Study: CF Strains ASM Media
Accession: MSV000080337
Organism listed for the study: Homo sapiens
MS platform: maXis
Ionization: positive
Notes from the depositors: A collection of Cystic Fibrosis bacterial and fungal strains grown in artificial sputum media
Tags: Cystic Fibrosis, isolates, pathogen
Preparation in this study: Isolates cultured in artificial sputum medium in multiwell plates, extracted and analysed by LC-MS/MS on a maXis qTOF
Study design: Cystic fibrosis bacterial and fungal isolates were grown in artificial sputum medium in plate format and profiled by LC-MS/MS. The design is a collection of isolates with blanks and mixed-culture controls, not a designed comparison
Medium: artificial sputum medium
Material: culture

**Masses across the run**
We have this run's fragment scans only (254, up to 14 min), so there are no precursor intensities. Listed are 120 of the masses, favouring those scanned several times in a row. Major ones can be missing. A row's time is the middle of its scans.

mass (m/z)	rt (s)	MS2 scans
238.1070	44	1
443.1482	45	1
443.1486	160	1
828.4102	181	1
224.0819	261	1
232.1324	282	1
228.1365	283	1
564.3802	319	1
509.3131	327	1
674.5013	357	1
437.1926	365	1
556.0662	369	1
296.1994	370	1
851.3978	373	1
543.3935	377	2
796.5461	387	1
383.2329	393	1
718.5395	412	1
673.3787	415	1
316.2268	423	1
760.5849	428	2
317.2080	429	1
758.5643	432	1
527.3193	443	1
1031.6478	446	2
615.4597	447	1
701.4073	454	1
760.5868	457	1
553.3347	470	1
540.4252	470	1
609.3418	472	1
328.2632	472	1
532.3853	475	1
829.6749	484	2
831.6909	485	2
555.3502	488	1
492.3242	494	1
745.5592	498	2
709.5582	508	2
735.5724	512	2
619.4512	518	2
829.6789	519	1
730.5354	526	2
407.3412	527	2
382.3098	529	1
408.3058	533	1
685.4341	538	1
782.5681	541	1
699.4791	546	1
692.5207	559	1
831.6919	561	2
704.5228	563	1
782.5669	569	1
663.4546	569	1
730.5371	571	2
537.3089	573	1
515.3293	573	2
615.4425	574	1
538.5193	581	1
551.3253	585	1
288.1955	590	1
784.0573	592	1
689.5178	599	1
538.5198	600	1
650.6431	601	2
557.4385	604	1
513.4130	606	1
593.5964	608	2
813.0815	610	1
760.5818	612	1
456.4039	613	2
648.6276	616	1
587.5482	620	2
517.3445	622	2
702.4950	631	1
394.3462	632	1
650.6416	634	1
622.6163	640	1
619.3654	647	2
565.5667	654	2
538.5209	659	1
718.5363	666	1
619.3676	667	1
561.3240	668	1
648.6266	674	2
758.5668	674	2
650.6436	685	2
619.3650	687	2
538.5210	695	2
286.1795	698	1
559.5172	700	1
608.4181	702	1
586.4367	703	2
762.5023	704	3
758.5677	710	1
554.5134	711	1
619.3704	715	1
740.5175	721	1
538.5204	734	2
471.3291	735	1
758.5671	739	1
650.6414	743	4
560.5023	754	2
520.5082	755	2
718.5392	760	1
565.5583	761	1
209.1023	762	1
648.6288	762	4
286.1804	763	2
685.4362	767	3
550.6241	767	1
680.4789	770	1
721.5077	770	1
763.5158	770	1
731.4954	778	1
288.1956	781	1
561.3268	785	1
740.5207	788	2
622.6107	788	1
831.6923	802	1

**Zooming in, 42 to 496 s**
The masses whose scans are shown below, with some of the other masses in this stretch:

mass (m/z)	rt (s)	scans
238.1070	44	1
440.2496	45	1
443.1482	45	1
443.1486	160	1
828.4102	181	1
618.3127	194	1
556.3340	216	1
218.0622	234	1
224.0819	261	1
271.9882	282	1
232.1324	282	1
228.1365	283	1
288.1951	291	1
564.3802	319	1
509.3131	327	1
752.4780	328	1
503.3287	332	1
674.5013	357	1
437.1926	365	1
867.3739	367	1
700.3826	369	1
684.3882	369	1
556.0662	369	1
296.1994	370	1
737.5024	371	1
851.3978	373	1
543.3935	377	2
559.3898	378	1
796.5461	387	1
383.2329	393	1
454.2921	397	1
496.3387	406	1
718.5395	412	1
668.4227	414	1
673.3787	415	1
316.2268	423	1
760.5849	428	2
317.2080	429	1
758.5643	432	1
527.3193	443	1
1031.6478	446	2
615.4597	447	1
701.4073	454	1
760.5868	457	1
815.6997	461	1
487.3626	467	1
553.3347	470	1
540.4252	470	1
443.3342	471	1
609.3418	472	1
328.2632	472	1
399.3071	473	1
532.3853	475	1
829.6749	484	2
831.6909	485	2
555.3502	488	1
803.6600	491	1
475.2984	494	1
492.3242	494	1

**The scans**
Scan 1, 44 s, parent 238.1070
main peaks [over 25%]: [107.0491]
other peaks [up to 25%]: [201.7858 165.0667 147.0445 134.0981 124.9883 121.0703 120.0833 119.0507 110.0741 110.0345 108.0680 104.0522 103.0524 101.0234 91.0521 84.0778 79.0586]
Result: Best ion formula, uncertain: C12H16NO4+. Confidence 0.80.
Fragment ions: 101.0234 C4H5O3+ | 107.0491 C7H7O+ | 147.0445 C9H7O2+

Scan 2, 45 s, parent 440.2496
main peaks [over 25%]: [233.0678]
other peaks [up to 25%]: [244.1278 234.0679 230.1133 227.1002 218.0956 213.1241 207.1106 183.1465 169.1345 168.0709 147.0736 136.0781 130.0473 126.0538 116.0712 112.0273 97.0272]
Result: Low-mass fragments fit 169.1345 C9H17N2O+, 116.0712 C5H10NO2+.

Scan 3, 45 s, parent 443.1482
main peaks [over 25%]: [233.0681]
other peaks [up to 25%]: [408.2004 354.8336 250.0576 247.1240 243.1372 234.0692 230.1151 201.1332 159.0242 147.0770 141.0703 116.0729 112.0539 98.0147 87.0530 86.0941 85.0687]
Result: [2M+Na]+ of C13H10N2O, probably Pyocyanin, C[n+]1c2ccccc2nc2c([O-])cccc21. Confidence 0.83. Likely class: Diazanaphthalenes. This ion alone may not settle the call.
Fragment ions: 141.0703 C11H9+ | 233.0681 C13H10N2NaO+ | 247.1240 C17H15N2+ | 250.0576 C12H9N3NaO2+

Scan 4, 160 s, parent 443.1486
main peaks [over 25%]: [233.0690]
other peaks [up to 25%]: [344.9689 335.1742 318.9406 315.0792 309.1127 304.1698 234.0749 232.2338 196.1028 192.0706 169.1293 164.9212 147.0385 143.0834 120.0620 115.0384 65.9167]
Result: [2M+Na]+ of C13H10N2O, probably Pyocyanin, C[n+]1c2ccccc2nc2c([O-])cccc21. This ion alone may not settle the call. Confidence 0.77.
Fragment ions: 233.0690 C13H10N2NaO+

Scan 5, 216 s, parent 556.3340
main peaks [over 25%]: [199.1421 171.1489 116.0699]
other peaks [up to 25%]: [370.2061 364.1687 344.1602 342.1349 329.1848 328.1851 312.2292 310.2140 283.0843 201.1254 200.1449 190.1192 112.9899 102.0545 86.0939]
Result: Low-mass fragments fit 116.0699 C5H10NO2+, 102.0545 C4H8NO2+.

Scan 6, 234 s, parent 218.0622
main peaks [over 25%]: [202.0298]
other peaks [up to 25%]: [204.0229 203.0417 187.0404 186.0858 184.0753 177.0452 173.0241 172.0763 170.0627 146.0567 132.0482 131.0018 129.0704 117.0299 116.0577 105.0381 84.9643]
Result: Best ion formula, uncertain: C12H12NOS+. A better scan would help confirm this. Much of the strong signal is not assigned to this ion.

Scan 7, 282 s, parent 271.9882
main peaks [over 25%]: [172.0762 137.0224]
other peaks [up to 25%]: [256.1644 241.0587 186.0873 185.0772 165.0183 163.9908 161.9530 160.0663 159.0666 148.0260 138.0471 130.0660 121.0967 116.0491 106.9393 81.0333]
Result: Tentatively Pyoluteorin, O=C(c1cc(Cl)c(Cl)[nH]1)c1c(O)cccc1O (C11H7Cl2NO3, [M+H]+). Much of the strong signal is not assigned to this ion.

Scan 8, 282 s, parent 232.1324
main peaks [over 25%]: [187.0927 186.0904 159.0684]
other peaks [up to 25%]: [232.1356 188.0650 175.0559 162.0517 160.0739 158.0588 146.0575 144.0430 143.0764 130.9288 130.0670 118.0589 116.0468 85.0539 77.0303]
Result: Best ion formula, uncertain: C14H18NO2+.

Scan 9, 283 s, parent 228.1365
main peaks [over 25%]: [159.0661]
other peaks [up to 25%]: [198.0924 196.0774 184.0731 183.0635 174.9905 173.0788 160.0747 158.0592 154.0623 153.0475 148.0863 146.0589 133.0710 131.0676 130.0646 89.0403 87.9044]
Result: Composition C15H18NO+; not identified further. A better scan would help confirm this. Much of the strong signal is not assigned to this ion.

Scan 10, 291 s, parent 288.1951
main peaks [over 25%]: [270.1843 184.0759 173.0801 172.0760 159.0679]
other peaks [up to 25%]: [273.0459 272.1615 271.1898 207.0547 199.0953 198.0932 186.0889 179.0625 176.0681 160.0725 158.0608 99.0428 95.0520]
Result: Best ion formula, uncertain: C18H26NO2+. Confidence 0.85. Likely class: Quinolines and derivatives.
Fragment ions: 99.0428 C5H7O2+ | 158.0608 C10H8NO+ | 172.0760 C11H10NO+ | 270.1843 C18H24NO+

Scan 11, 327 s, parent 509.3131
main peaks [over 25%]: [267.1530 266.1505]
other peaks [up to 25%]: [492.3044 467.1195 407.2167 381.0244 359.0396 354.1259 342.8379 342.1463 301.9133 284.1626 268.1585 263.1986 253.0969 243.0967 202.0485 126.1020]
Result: Best ion formula, uncertain: C32H42N2NaO2+. This ion alone may not settle the call. Confidence 0.89.
Fragment ions: 266.1505 C16H21NNaO+

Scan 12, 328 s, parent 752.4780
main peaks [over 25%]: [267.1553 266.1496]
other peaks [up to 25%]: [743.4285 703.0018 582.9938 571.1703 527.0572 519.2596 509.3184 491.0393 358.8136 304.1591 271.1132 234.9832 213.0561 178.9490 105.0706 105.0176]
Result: Low-mass fragments fit 105.0706 C8H9+, 105.0176 C3H5O4+.

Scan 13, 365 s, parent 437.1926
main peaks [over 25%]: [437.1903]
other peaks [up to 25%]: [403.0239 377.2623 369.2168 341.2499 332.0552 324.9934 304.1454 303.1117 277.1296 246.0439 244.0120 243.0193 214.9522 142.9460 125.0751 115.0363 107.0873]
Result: Best ion formula, uncertain: C24H30NaO6+. A better scan would help confirm this.

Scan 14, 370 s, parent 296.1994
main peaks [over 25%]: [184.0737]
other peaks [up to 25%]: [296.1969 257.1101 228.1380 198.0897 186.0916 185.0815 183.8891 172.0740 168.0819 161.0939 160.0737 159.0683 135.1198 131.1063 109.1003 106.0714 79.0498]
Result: Precursor loses C5H8 to 228.1380.

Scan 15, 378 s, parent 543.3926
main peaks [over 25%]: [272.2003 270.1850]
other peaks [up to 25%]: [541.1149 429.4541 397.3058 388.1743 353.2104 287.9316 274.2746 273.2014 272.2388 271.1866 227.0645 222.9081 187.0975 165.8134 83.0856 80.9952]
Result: Best ion formula, uncertain: C36H51N2O2+. A better scan would help confirm this. Confidence 0.74.
Fragment ions: 83.0856 C6H11+ | 270.1850 C18H24NO+ | 272.2003 C18H26NO+ | 272.2388 C19H30N+ | 274.2746 C16H36NO2+

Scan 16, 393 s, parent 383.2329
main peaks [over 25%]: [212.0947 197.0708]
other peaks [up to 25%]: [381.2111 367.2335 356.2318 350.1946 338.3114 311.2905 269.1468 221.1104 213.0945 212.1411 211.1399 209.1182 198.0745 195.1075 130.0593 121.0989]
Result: Best ion formula, uncertain: C23H31N2O3+. Confidence 0.54.
Fragment ions: 197.0708 C12H9N2O+ | 209.1182 C12H17O3+

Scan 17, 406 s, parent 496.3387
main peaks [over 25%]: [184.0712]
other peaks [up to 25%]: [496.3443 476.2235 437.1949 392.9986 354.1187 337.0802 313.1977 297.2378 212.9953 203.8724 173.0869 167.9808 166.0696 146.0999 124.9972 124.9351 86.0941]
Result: Composition C24H51NO7P+; not identified further. Much of the strong signal is not assigned to this ion.

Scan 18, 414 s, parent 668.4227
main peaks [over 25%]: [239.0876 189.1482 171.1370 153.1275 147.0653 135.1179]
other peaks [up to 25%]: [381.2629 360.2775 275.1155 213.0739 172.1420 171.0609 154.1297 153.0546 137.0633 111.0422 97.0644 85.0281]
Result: Ion C32H62NO13+, likely [M+NH4]+ of C32H58O13; structure open. Confidence 0.81.
Fragment ions: 85.0281 C4H5O2+ | 97.0644 C6H9O+ | 135.1179 C10H15+ | 147.0653 C6H11O4+ | 153.0546 C8H9O3+ | 153.1275 C10H17O+ | 171.1370 C10H19O2+ | 189.1482 C10H21O3+ | 239.0876 C19H11+ | 360.2775 C19H38NO5+
Chance of each structure for C32H58O13 [M+NH4]+: CCCCCCCC(CC(=O)O)OC(=O)CC(CCCCCCC)OC1OC(C)C(O)C(OC2OC(C)C(O)C(O)C2O)C1O 0.29 | Rha-Rha-C10-C10, CCCCCCCC(CC(=O)O)OC(=O)CC(CCCCCCC)OC1OC(C)C(O)C(O)C1OC1OC(C)C(O)C(O)C1O 0.28 | other 0.43

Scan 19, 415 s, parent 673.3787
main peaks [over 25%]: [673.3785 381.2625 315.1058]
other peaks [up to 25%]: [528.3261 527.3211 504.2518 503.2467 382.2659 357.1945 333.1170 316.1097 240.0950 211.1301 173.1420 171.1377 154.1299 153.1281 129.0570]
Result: Comes out with scan 18, and together they fit one molecule, C32H58O13, as [M+NH4]+ there and [M+Na]+ here. [M+Na]+ of C32H58O13; a weak lead is Rha-Rha-C10-C10, CCCCCCCC(CC(=O)O)OC(=O)CC(CCCCCCC)OC1OC(C)C(O)C(O)C1OC1OC(C)C(O)C(O)C1O or something close to it. Confidence 0.64. Likely class: Fatty Acyls.
Fragment ions: 153.1281 C10H17O+ | 171.1377 C10H19O2+ | 211.1301 C10H20NaO3+ | 673.3785 C32H58NaO13+ precursor

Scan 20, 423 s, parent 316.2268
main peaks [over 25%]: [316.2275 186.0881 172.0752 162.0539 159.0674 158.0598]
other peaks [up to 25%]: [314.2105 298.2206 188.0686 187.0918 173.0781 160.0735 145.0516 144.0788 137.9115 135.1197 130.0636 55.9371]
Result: Composition C20H30NO2+; not identified further. A better scan would help confirm this. Confidence 0.94.
Fragment ions: 158.0598 C10H8NO+ | 162.0539 C9H8NO2+ | 172.0752 C11H10NO+ | 316.2275 C20H30NO2+ precursor

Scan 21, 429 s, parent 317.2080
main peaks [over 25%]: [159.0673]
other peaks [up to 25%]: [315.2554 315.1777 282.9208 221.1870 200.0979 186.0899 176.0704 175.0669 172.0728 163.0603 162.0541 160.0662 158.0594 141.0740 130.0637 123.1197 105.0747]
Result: Ranked ion formulas (unconfirmed): C15H29N2O5+ 0.09.

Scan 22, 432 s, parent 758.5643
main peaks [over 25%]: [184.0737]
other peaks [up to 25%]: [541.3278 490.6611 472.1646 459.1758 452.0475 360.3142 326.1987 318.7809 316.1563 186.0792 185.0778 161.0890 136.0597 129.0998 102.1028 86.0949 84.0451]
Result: A weak lead: PC 34:2, C42H80NO8P, [M+H]+. Confidence 0.57.
Fragment ions: 84.0451 C4H6NO+ | 136.0597 C4H10NO4+ | 184.0737 C5H15NO4P+ | 316.1563 C18H22NO4+ | 326.1987 C17H28NO5+

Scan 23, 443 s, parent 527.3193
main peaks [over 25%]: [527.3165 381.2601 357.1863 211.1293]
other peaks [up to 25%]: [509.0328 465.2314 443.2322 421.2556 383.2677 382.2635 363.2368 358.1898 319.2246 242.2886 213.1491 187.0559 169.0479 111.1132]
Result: [M+Na]+ of C26H48O9; probably Rha-C10-C10, CCCCCCCC(CC(=O)O)OC(=O)CC(CCCCCCC)OC1OC(C)C(O)C(O)C1O or a near isomer. Confidence 0.74.
Fragment ions: 169.0479 C6H10NaO4+ | 211.1293 C10H20NaO3+ | 213.1491 C12H21O3+ | 319.2246 C18H32NaO3+ | 357.1863 C16H30NaO7+ | 363.2368 C18H35O7+ | 381.2601 C20H38NaO5+ | 527.3165 C26H48NaO9+ precursor
Chance of each structure for C26H48O9 [M+Na]+: Rha-C10-C10, CCCCCCCC(CC(=O)O)OC(=O)CC(CCCCCCC)OC1OC(C)C(O)C(O)C1O 0.43 | CC1OC(OCCCCCCCCCC(=O)OCCCCCCCCCC(=O)O)C(O)C(O)C1O 0.08 | CCCCCCCCC(OC(=O)CC(CCCCCCC)OC1OC(C)C(O)C(O)C1O)C(=O)O 0.05 | CCCCCCCCC(OC1OC(C)C(O)C(O)C1O)C(=O)C(C(=O)O)C(O)CCCCCCC 0.03 | other 0.41

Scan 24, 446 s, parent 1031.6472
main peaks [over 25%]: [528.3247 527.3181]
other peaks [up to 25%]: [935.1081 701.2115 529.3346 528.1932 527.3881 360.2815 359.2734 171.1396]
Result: Appears at about the same time as scan 23, and the two masses fit one molecule, C26H48O9, as [M+Na]+ there and [2M+Na]+ here. That would make the ion C52H96NaO18+.

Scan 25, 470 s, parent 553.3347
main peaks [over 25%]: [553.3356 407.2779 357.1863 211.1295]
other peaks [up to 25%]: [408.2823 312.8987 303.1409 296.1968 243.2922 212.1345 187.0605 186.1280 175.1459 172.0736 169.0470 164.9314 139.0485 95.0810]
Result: Ion C28H50NaO9+, likely [M+Na]+ of C28H50O9; structure open. Confidence 0.92. Likely class: Fatty Acyls. A better scan would help confirm this.
Fragment ions: 169.0470 C6H10NaO4+ | 187.0605 C8H11O5+ | 211.1295 C10H20NaO3+ | 303.1409 C12H24NaO7+ | 357.1863 C16H30NaO7+ | 407.2779 C22H40NaO5+ | 553.3356 C28H50NaO9+ precursor
Chance of each structure for C28H50O9 [M+Na]+: CCCCCCC=CCC(CC(=O)OC(CCCCCCC)CC(=O)O)OC1OC(C)C(O)C(O)C1O 0.11 | CCCCCCCC=CC(CC(=O)O)OC(=O)CC(CCCCCCC)OC1OC(C)C(O)C(O)C1O (in silico) 0.10 | other 0.79

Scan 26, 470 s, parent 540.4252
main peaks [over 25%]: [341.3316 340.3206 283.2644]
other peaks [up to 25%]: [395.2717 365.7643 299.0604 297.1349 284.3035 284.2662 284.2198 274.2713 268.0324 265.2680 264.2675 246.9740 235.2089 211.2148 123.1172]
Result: Best ion formula, uncertain: C31H58NO6+. Confidence 0.80.
Fragment ions: 123.1172 C9H15+ | 264.2675 C18H34N+ | 283.2644 C18H35O2+ | 284.2198 C16H30NO3+ | 297.1349 C15H21O6+ | 340.3206 C21H42NO2+

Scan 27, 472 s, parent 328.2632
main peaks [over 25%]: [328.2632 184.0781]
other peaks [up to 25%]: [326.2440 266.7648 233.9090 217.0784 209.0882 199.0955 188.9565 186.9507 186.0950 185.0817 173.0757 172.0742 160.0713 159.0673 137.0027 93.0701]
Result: Composition C22H34NO+; not identified further. A better scan would help confirm this.

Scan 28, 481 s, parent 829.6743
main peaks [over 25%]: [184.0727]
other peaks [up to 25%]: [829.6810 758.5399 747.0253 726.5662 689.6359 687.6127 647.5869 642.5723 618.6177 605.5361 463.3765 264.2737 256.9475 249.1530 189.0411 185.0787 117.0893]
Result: Best ion formula, uncertain: C47H94N2O7P+. A better scan would help confirm this. Confidence 0.72.
Fragment ions: 184.0727 C5H15NO4P+ | 618.6177 C41H80NO2+ | 829.6810 C47H94N2O7P+ precursor

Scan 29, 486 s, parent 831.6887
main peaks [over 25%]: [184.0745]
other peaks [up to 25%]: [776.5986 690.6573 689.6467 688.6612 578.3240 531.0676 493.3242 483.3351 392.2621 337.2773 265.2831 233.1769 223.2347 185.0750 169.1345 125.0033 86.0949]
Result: Best ion formula, uncertain: C47H96N2O7P+.
Fragment ions: 169.1345 C9H17N2O+ | 688.6612 C45H86NO3+ | 690.6573 C41H89NO4P+

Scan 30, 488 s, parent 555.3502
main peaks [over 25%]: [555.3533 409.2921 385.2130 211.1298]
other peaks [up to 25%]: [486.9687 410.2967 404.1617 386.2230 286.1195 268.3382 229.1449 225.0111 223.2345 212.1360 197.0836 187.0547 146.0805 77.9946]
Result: Composition C28H52NaO9+; not identified further. A better scan would help confirm this.

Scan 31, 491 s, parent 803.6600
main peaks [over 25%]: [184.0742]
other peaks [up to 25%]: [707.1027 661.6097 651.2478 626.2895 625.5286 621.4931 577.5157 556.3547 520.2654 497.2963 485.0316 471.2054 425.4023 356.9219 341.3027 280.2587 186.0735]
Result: Best ion formula, uncertain: C45H92N2O7P+. A better scan would help confirm this. Confidence 0.79.
Fragment ions: 341.3027 C21H41O3+ | 621.4931 C33H70N2O6P+

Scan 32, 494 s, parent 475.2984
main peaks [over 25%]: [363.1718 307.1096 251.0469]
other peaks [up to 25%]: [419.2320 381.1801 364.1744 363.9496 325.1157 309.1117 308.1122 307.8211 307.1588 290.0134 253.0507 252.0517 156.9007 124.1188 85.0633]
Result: Ion C28H44O4P+, likely [M+H]+ of C28H43O4P; structure open. A better scan would help confirm this. Confidence 0.75.
Fragment ions: 251.0469 C12H12O4P+ | 307.1096 C16H20O4P+ | 363.1718 C20H28O4P+ | 419.2320 C24H36O4P+
Chance of each structure for C28H43O4P [M+H]+: CC(C)(C)CC(C)(C)c1ccc(OP(=O)(O)Oc2ccc(C(C)(C)CC(C)(C)C)cc2)cc1 0.24 | bis(4-tert-butylphenyl) 2-ethylhexyl phosphate, CCCCC(CC)COP(=O)(Oc1ccc(C(C)(C)C)cc1)Oc1ccc(C(C)(C)C)cc1 0.22 | 2-hexyldecyl diphenyl phosphate, CCCCCCCCC(CCCCCC)COP(=O)(Oc1ccccc1)Oc1ccccc1 0.03 | other 0.51

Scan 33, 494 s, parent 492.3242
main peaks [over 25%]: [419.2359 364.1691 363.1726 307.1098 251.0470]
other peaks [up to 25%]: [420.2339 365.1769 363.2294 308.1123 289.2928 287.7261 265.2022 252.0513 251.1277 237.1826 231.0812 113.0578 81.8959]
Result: Appears at about the same time as scan 32, and together they fit one molecule, C28H43O4P, as [M+H]+ there and [M+NH4]+ here. That would make the ion C28H47NO4P+.
Fragment ions: 231.0812 C17H11O+ | 251.0470 C12H12O4P+ | 307.1098 C16H20O4P+ | 363.1726 C20H28O4P+ | 364.1691 C19H27NO4P+ | 419.2359 C24H36O4P+

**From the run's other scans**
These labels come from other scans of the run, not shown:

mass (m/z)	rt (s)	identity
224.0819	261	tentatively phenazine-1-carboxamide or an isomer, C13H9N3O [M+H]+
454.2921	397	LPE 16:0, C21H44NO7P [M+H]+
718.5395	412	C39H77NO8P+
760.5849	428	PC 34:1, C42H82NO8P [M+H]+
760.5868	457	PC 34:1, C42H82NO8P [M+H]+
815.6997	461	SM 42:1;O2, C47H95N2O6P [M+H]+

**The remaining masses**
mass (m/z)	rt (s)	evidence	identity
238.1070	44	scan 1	tentatively C12H16NO4+
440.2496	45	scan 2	unknown
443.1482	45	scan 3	likely Pyocyanin, C13H10N2O [2M+Na]+
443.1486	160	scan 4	likely Pyocyanin, C13H10N2O [2M+Na]+
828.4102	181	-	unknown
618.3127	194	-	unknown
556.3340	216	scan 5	unknown
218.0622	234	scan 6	tentatively C12H12NOS+ (the spectrum may be mixed)
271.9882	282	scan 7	tentatively Pyoluteorin, C11H7Cl2NO3 [M+H]+ (the spectrum may be mixed)
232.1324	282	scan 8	tentatively C14H18NO2+
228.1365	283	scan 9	probably C15H18NO+ (the spectrum may be mixed)
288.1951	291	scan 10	tentatively C18H26NO2+
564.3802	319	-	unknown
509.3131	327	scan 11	tentatively C32H42N2NaO2+
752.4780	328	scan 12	unknown
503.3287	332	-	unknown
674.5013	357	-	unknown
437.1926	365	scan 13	tentatively C24H30NaO6+
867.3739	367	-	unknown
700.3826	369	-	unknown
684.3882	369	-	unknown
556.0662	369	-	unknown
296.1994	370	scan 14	unknown
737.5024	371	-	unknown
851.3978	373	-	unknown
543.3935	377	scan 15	tentatively C36H51N2O2+
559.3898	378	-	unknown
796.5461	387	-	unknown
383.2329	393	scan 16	tentatively C23H31N2O3+
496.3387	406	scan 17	probably C24H51NO7P+ (the spectrum may be mixed)
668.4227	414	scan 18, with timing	probably [M+NH4]+ of the molecule that gives 673.3787 (tentatively Rha-Rha-C10-C10 or an isomer)
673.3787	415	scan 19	tentatively Rha-Rha-C10-C10 or an isomer, C32H58O13 [M+Na]+
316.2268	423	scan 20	probably C20H30NO2+
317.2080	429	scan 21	unknown
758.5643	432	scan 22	tentatively PC 34:2, C42H80NO8P [M+H]+
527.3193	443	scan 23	likely Rha-C10-C10 or an isomer, C26H48O9 [M+Na]+
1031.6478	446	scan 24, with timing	probably [2M+Na]+ of the molecule that gives 527.3193 (likely Rha-C10-C10 or an isomer)
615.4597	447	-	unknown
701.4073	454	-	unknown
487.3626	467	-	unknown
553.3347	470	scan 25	probably C28H50O9 [M+Na]+
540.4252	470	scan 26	tentatively C31H58NO6+
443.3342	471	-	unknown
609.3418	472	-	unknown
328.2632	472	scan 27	probably C22H34NO+
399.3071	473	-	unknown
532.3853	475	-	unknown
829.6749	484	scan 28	tentatively C47H94N2O7P+
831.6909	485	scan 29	tentatively C47H96N2O7P+
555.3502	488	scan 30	probably C28H52NaO9+
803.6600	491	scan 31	tentatively C45H92N2O7P+
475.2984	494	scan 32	probably C28H43O4P [M+H]+
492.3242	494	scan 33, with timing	probably [M+NH4]+ of the molecule that gives 475.2984 (C28H43O4P)

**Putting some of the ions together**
- At 415 s, 2 masses probably come from one molecule, tentatively Rha-Rha-C10-C10 or an isomer (C32H58O13): 673.3787 [M+Na]+ and 668.4227 [M+NH4]+.
- At 443 s, 2 masses probably come from one molecule, likely Rha-C10-C10 or an isomer (C26H48O9): 527.3193 [M+Na]+ and 1031.6478 [2M+Na]+.
- At 494 s, 2 masses probably come from one molecule, C28H43O4P: 475.2984 [M+H]+ and 492.3242 [M+NH4]+.